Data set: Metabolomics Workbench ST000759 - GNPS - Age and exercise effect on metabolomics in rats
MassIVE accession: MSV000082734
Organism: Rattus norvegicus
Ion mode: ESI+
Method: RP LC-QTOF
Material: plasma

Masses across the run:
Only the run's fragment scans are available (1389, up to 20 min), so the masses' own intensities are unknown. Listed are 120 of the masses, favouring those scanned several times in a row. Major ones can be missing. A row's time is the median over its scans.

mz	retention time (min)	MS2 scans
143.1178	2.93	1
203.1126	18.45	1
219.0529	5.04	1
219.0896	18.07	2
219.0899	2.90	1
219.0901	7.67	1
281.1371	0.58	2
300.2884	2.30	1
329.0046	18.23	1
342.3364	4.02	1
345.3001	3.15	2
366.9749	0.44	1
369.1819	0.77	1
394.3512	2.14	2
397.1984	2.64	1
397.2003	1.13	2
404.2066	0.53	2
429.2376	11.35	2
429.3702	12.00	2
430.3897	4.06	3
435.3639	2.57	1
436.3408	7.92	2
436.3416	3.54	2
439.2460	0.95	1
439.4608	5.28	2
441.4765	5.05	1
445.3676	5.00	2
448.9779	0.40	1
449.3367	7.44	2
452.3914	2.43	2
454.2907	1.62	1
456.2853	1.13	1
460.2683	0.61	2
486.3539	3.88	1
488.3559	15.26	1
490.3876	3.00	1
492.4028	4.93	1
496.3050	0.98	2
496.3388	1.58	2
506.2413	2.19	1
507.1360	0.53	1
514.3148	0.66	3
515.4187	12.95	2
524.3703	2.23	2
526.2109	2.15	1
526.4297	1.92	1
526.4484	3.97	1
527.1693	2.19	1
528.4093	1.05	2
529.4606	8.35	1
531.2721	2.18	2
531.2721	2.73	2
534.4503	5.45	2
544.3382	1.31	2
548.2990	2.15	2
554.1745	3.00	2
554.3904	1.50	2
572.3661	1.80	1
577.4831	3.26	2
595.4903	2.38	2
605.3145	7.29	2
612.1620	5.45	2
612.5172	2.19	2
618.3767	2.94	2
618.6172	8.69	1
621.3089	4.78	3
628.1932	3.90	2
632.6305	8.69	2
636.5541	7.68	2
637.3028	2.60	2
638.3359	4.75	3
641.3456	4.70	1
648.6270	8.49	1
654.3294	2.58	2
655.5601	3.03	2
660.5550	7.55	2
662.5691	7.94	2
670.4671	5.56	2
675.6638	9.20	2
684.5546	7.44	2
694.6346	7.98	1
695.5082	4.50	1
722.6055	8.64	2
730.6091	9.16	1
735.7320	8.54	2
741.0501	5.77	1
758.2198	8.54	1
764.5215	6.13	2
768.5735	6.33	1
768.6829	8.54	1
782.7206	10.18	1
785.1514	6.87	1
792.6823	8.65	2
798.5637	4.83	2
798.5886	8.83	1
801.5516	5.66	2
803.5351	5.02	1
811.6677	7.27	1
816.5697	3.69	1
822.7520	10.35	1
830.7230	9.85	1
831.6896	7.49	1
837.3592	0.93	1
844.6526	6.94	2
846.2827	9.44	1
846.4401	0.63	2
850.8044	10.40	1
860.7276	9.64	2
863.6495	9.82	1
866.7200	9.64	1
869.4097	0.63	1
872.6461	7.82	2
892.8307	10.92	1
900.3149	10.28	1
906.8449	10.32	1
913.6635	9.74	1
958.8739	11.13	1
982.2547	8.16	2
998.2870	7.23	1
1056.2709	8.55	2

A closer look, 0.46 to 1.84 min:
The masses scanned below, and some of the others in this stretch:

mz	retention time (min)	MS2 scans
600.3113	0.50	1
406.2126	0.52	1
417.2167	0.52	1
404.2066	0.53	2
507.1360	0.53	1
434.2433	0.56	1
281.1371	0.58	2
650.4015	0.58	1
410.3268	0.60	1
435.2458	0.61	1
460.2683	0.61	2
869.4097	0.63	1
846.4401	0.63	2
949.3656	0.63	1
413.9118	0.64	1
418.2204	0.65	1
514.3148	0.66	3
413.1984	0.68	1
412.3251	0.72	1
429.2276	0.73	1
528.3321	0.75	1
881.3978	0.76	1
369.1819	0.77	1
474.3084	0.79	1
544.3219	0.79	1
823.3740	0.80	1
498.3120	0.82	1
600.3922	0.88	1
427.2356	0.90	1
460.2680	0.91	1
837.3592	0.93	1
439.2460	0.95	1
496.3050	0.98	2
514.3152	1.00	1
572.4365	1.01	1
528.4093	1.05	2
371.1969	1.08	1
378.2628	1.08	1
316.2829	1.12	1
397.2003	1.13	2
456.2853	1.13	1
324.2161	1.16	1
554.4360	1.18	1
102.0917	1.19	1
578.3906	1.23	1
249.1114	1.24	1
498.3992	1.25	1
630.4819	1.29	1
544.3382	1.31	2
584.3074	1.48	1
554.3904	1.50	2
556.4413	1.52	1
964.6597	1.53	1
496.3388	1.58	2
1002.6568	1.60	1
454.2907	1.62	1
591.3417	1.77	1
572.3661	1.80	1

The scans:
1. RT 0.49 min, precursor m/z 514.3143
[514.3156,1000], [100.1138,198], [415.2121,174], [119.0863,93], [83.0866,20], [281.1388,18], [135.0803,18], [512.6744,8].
Low-mass fragments fit 119.0863 C9H11+, 83.0866 C6H11+. No confident formula. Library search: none.

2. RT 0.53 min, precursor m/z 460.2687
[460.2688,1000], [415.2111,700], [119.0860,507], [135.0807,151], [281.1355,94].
Ion formula probably C26H38NO6+. (p = 0.59)

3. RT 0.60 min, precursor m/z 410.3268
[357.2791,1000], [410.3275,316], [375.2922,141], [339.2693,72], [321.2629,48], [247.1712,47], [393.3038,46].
Precursor loses H2O + NH3 to 375.2922. Formula candidates: C24H44NO4+, score 0.39. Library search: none.

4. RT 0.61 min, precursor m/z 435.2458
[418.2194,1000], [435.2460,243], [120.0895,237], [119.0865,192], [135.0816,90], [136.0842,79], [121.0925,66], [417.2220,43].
Low-mass fragments fit 135.0816 C9H11O+, 119.0865 C9H11+. No confident formula. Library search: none.

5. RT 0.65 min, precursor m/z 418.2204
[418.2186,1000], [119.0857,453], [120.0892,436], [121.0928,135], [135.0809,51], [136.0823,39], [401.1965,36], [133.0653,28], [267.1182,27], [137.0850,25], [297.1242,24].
Low-mass fragments fit 135.0809 C9H11O+, 119.0857 C9H11+. No confident formula. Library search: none.

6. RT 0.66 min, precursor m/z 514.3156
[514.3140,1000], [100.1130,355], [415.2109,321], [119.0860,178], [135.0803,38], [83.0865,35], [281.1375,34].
Low-mass fragments fit 119.0860 C9H11+, 100.1130 C6H14N+, 83.0865 C6H11+. Formula candidates: C30H44NO6+, score 0.73. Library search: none.

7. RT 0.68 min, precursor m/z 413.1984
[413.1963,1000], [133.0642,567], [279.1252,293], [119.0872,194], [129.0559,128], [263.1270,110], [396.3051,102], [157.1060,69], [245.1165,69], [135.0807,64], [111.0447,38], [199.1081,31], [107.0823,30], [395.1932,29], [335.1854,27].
Low-mass fragments fit 129.0559 C6H9O3+, 111.0447 C6H7O2+. No confident formula. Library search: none.

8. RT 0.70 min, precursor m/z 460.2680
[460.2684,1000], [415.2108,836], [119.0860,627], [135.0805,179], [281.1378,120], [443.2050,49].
Ion formula probably C26H38NO6+. (p = 0.59)

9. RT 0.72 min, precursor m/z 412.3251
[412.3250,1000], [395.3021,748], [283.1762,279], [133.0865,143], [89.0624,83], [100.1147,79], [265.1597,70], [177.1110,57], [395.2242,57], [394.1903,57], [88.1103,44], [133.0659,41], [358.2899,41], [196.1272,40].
Precursor loses NH3 to 395.3021. Low-mass fragments fit 133.0865 C6H13O3+. Commonly read as 133.0865 (polyethylene glycol unit), though other structures fit. No confident formula. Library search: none.

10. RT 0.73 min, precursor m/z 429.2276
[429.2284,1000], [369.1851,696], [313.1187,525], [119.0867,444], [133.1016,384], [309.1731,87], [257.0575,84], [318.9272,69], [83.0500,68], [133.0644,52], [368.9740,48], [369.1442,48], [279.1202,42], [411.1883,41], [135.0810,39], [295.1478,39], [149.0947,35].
Low-mass fragments fit 135.0810 C9H11O+, 133.1016 C10H13+, 119.0867 C9H11+, 83.0500 C5H7O+. No confident formula. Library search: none.

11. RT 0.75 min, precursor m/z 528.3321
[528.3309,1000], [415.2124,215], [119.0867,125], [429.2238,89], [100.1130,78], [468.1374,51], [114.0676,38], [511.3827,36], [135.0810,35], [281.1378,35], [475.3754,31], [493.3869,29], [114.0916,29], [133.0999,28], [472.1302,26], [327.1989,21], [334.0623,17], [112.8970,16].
Low-mass fragments fit 135.0810 C9H11O+, 119.0867 C9H11+, 100.1130 C6H14N+. No confident formula. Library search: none.

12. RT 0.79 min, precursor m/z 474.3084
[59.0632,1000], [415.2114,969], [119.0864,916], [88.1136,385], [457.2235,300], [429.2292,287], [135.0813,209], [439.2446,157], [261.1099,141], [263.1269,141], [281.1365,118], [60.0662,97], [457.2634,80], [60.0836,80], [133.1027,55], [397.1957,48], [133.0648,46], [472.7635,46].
Low-mass fragments fit 135.0813 C9H11O+, 119.0864 C9H11+. No confident formula. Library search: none.

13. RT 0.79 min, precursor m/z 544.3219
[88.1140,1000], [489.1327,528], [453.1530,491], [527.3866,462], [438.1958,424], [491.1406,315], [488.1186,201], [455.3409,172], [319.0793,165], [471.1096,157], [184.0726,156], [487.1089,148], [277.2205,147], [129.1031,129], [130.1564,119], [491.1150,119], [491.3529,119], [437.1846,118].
Low-mass fragments fit 129.1031 C6H13N2O+. No confident formula. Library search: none.

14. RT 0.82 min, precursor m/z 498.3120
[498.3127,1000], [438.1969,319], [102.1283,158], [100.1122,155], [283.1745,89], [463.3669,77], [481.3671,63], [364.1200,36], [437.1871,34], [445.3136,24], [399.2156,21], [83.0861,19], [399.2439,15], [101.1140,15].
Low-mass fragments fit 102.1283 C6H16N+, 100.1122 C6H14N+, 83.0861 C6H11+. No confident formula. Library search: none.

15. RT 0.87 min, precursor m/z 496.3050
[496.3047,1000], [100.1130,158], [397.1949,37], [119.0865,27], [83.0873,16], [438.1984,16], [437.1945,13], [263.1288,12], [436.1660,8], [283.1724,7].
Low-mass fragments fit 119.0865 C9H11+, 100.1130 C6H14N+. Formula candidates: C30H42NO5+, score 0.16. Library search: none.

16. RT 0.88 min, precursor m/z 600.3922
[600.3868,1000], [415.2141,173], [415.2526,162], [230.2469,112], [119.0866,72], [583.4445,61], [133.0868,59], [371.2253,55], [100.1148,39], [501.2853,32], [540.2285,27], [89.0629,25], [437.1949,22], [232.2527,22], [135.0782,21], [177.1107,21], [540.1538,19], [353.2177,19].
Low-mass fragments fit 133.0868 C6H13O3+, 119.0866 C9H11+. Commonly read as 133.0868 (polyethylene glycol unit), though other structures fit. No confident formula. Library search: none.

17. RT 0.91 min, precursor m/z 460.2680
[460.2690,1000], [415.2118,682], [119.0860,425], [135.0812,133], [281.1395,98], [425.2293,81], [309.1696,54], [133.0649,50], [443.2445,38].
Precursor loses C2H7N to 415.2118. Ion formula probably C26H38NO6+. (p = 0.59)

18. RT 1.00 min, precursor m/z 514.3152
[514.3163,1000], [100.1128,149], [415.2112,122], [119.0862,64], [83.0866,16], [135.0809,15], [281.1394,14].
Low-mass fragments fit 119.0862 C9H11+, 100.1128 C6H14N+, 83.0866 C6H11+. Formula candidates: C30H44NO6+, score 0.83. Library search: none.

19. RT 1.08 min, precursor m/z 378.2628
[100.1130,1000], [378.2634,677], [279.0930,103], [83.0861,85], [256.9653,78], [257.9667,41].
Ion C22H36NO4+, likely [M+H]+ of C22H35NO4; structure open. (p = 0.94) Class: Benzene and substituted derivatives.

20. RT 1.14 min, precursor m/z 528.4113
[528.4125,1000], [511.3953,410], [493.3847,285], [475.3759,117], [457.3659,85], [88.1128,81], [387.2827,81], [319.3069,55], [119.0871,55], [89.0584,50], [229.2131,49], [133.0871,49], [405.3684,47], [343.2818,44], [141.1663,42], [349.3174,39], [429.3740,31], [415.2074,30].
Ion formula C26H58NO9+; adduct and structure open. This scan alone may not settle the call.

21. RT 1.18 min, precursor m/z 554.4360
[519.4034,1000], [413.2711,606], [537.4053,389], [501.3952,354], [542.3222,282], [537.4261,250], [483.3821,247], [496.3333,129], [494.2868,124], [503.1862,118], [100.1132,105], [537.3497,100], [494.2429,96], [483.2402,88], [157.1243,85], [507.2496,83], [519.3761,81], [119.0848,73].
Precursor loses H2O + NH3 to 519.4034. Low-mass fragments fit 100.1132 C6H14N+. No confident formula. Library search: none.

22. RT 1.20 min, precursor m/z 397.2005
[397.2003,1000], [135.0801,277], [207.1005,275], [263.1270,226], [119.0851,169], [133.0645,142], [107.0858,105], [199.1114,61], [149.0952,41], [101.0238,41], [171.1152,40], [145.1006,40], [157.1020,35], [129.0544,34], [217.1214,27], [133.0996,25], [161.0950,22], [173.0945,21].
Ion formula probably C24H29O5+. (p = 0.58).
Possible structures for C24H30O6 [M+H-H2O]+ (probability):
Dimethyldibenzylidene sorbitol, Cc1ccc(C2OC3COC(c4ccc(C)c(C)c4)OC3C(C(O)CO)O2)cc1C, p=10%
Cc1cc(C)cc(C2OC3COC(c4cc(C)cc(C)c4)OC3C(C(O)CO)O2)c1, p=3%
something else, p=87%

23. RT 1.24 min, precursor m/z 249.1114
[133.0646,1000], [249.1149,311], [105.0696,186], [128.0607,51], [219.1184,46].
Ion formula C14H17O4+; adduct and structure open. (p = 1.00)

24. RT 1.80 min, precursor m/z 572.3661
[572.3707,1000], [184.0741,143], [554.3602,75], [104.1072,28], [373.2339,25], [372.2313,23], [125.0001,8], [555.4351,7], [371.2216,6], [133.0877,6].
LPC 22:4, C30H54NO7P, [M+H]+; lysophosphatidylcholine by its class-specific fragments.

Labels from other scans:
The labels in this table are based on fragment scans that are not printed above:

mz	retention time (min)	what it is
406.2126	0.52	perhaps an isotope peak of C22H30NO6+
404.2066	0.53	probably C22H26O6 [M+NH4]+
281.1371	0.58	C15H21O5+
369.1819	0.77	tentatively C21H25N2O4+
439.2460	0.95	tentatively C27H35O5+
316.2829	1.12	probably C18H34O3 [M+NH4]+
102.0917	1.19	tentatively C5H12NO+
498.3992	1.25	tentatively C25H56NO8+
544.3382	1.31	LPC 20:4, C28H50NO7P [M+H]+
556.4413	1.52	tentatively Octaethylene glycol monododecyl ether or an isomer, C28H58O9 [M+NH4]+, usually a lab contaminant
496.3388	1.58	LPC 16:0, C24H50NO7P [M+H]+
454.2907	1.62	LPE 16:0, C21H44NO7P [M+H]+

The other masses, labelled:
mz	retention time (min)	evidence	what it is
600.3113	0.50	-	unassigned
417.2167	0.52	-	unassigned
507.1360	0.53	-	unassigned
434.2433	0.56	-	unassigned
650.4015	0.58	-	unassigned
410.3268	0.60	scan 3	unassigned
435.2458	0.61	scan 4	unassigned
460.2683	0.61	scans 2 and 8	tentatively C26H38NO6+
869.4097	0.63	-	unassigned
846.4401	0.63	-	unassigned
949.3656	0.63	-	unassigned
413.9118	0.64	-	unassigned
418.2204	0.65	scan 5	unassigned
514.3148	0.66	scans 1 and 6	unassigned
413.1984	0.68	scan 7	unassigned
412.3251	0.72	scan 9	unassigned
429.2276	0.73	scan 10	unassigned
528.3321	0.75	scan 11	unassigned
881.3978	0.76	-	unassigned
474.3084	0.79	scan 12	unassigned
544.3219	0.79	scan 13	unassigned
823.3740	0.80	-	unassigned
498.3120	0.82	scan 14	unassigned
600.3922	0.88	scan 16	unassigned
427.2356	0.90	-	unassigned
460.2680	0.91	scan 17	tentatively C26H38NO6+
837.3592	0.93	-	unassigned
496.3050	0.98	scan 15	unassigned
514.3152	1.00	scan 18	unassigned
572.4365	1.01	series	likely an ethoxylated polymer, one of a series 44.026 Da apart in neutral mass
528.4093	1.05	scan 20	probably C26H58NO9+, in a PEG-type series, so probably a contaminant
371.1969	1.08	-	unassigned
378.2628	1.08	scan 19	probably C22H35NO4 [M+H]+
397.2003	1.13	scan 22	tentatively C24H29O5+
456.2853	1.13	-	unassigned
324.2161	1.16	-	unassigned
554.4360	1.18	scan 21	unassigned
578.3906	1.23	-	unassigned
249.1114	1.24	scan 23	C14H17O4+
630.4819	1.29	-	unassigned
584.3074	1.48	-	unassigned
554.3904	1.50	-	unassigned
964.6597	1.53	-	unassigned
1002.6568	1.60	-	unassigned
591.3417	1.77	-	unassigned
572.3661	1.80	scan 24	LPC 22:4, C30H54NO7P [M+H]+